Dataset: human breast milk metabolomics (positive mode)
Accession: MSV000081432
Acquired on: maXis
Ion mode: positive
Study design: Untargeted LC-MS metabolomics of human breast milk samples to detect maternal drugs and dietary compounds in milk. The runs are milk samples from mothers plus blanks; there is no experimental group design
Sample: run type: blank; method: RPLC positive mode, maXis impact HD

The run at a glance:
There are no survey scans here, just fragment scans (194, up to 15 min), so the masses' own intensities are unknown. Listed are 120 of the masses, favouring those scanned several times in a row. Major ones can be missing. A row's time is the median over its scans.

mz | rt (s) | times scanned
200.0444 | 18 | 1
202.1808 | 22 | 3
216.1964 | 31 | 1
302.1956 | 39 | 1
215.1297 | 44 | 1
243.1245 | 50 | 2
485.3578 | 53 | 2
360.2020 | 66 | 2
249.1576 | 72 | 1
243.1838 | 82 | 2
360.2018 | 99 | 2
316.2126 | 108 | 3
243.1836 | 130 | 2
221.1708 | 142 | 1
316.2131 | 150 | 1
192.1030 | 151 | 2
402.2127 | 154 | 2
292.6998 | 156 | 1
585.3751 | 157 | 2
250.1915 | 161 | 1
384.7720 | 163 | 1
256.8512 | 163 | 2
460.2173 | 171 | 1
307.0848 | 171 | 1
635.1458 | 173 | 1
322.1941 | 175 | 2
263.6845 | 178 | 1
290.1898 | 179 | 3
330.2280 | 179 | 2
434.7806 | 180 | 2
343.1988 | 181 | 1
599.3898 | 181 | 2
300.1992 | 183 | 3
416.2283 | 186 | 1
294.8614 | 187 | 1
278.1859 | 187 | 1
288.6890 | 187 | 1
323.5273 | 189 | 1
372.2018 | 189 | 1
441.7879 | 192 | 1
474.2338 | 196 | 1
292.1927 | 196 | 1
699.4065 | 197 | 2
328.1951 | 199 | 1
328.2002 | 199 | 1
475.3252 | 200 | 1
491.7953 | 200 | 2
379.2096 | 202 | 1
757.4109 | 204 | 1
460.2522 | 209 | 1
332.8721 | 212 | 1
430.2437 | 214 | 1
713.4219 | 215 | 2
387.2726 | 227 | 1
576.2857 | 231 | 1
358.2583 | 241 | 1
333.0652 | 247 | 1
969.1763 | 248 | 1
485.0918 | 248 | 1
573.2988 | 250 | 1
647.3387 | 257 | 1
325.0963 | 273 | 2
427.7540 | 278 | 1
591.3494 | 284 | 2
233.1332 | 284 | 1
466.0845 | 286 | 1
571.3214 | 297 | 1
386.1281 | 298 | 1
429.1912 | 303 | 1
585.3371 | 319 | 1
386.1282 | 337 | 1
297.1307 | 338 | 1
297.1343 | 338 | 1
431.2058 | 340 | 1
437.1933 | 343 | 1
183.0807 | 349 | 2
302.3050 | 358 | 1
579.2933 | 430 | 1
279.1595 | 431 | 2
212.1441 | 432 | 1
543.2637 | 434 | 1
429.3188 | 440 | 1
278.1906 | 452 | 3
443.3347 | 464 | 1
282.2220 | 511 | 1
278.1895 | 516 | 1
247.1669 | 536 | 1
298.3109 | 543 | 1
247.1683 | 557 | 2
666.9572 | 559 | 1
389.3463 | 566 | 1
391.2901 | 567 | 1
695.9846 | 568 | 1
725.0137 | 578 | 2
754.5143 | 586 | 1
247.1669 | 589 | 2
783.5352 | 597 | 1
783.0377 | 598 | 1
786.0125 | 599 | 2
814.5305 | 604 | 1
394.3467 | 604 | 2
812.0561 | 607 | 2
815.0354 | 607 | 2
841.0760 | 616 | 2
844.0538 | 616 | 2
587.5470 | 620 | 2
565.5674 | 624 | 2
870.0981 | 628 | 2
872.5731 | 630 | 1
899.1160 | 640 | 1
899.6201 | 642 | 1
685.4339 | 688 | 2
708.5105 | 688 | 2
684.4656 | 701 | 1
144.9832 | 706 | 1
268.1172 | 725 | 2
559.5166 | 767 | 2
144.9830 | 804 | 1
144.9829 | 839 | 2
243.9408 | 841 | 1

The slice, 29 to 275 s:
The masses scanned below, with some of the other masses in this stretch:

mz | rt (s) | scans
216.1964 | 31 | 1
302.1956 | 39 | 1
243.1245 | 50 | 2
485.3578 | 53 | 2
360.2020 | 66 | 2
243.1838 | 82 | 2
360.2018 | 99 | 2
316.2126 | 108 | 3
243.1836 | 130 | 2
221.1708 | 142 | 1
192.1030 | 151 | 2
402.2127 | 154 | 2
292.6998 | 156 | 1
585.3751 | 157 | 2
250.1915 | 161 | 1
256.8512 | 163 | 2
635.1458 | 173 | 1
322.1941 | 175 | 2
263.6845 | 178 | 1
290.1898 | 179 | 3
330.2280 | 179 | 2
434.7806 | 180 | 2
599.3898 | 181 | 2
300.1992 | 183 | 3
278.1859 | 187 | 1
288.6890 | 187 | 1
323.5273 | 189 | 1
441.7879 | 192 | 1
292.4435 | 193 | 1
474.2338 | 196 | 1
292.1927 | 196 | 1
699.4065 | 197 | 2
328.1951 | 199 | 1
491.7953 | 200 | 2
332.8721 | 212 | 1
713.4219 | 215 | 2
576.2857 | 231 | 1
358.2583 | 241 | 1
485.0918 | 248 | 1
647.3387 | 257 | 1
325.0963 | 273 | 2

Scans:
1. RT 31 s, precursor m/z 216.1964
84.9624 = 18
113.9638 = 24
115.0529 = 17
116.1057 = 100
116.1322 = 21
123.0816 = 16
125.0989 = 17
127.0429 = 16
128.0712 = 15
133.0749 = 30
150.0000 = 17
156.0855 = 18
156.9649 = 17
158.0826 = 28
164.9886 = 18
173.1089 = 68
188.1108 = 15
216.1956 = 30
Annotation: Best ion formula, uncertain: C12H26NO2+.

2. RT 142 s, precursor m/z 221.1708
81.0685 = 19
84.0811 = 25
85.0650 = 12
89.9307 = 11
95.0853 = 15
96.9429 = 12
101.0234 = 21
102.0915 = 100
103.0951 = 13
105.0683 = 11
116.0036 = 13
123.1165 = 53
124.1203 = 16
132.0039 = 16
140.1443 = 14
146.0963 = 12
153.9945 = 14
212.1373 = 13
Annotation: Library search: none. Formula: undetermined.

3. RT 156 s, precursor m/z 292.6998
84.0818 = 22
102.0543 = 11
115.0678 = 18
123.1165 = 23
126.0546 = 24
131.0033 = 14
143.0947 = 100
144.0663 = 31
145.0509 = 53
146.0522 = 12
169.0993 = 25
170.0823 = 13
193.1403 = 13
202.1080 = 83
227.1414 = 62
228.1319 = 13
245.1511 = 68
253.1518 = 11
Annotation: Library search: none. Formula: undetermined. Small ions: 84.0818 C5H10N+.

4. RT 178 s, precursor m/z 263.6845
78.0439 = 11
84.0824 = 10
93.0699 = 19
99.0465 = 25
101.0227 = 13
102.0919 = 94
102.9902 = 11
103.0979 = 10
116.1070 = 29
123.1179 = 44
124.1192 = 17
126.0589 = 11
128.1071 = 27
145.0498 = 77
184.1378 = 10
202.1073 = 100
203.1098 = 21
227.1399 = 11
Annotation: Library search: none. Formula: undetermined.

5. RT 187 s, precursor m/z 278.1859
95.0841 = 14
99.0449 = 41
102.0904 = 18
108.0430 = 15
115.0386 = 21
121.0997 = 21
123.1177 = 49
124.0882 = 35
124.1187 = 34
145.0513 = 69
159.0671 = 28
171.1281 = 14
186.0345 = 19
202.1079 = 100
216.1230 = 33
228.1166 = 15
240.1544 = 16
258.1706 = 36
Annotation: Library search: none. Formula: undetermined.

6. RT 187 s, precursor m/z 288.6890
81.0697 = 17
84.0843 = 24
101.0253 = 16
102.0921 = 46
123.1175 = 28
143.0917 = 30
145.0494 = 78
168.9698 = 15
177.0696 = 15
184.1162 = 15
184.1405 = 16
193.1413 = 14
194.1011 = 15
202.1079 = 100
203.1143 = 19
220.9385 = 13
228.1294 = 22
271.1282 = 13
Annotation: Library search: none. Formula: undetermined.

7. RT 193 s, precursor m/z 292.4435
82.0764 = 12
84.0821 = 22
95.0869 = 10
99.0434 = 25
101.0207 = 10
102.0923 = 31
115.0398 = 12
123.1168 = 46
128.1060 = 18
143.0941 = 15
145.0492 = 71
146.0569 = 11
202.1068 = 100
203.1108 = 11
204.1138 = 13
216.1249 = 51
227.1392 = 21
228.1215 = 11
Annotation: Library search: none. Formula: undetermined. Small ions: 84.0821 C5H10N+.

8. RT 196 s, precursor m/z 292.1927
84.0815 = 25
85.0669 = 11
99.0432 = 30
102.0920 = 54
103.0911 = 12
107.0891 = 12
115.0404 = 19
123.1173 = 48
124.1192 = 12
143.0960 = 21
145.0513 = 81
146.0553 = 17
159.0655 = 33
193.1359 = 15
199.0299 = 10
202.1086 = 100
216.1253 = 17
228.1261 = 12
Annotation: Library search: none. Formula: undetermined. Small ions: 84.0815 C5H10N+.

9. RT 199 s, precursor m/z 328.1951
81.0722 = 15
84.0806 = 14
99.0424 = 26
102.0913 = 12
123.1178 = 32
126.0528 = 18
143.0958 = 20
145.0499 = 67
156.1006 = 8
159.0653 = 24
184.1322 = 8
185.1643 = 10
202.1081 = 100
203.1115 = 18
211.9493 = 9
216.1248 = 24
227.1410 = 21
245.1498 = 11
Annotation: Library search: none. Formula: undetermined. Small ions: 84.0806 C5H10N+.

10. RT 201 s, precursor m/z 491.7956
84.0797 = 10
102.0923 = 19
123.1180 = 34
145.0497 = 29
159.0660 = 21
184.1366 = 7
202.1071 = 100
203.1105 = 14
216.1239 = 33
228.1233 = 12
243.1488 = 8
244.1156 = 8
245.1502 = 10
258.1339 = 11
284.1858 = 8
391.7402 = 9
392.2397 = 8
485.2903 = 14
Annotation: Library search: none. Formula: undetermined. Small ions: 84.0797 C5H10N+.

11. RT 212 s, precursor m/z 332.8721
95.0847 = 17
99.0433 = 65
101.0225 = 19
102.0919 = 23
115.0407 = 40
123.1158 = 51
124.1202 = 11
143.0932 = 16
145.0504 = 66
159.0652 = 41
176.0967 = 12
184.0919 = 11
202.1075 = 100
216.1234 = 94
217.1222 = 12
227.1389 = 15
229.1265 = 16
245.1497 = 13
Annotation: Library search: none. Formula: undetermined.

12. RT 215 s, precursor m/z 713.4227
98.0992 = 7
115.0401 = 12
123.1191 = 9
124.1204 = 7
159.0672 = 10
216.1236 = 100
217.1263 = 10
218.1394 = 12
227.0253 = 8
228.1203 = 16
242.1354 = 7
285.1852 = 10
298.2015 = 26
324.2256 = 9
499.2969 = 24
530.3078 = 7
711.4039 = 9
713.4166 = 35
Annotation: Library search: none. Formula: undetermined.

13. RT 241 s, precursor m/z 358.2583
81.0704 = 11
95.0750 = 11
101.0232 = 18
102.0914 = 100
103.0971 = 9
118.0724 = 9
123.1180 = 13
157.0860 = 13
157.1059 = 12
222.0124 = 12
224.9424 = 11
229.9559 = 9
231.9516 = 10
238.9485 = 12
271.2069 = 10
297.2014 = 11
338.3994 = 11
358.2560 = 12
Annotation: Best ion formula, uncertain: C19H36NO5+.
Assigned peaks: 81.0704 C6H9+; 101.0232 C4H5O3+; 102.0914 C5H12NO+; 157.0860 C8H13O3+; 358.2560 precursor

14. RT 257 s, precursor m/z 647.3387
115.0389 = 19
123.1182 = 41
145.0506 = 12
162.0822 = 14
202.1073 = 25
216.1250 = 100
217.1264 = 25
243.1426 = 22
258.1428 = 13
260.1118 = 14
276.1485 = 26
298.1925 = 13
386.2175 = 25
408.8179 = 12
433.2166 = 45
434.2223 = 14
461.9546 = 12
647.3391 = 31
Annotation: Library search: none. Formula: undetermined.

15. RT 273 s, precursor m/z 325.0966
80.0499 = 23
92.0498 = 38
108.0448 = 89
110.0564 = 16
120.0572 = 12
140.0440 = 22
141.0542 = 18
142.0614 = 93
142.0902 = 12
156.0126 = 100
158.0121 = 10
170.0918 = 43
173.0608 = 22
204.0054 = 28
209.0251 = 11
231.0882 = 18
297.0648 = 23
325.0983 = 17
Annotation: Tentatively CCOc1nc(NS(=O)(=O)c2ccc(N)cc2)ncc1OC or a related isomer (C13H16N4O4S, [M+H]+). Class: Benzene and substituted derivatives.
Assigned peaks: 80.0499 C5H6N+; 92.0498 C6H6N+; 108.0448 C6H6NO+; 141.0542 C7H9O3+; 142.0614 C5H8N3O2+; 156.0126 C6H6NO2S+; 170.0918 C7H12N3O2+; 173.0608 C11H9O2+; 231.0882 C11H11N4O2+ (loss of C2H6O2S); 297.0648 C11H13N4O4S+ (loss of C2H4); 325.0983 precursor

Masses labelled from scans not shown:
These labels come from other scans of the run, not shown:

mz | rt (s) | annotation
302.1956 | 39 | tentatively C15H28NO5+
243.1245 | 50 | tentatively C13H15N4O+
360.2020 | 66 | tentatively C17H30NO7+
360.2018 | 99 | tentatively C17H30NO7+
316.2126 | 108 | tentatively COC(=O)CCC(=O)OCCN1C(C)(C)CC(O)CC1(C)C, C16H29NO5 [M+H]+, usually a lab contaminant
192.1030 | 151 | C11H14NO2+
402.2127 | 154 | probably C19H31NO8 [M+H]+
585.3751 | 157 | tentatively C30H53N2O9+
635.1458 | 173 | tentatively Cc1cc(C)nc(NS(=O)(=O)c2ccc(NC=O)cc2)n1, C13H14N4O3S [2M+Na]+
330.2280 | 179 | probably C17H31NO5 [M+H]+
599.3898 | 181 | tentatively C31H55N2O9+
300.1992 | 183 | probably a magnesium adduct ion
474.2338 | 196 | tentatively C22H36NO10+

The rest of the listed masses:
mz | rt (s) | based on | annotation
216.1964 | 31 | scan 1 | tentatively C12H26NO2+
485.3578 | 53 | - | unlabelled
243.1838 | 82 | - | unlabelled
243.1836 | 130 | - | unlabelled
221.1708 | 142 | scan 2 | unlabelled
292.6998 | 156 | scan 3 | unlabelled
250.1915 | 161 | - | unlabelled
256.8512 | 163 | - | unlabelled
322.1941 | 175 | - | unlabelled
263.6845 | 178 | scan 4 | unlabelled
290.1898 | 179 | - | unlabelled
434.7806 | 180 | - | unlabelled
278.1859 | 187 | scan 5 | unlabelled
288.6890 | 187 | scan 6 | unlabelled
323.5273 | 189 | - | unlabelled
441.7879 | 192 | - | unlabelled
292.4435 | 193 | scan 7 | unlabelled
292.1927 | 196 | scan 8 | unlabelled
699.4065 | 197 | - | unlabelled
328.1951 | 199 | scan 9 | unlabelled
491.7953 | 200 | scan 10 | unlabelled
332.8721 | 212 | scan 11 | unlabelled
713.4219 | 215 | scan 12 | unlabelled
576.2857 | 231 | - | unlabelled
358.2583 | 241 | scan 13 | tentatively C19H36NO5+
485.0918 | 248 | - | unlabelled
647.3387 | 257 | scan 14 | unlabelled
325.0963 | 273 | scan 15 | tentatively CCOc1nc(NS(=O)(=O)c2ccc(N)cc2)ncc1OC or an isomer, C13H16N4O4S [M+H]+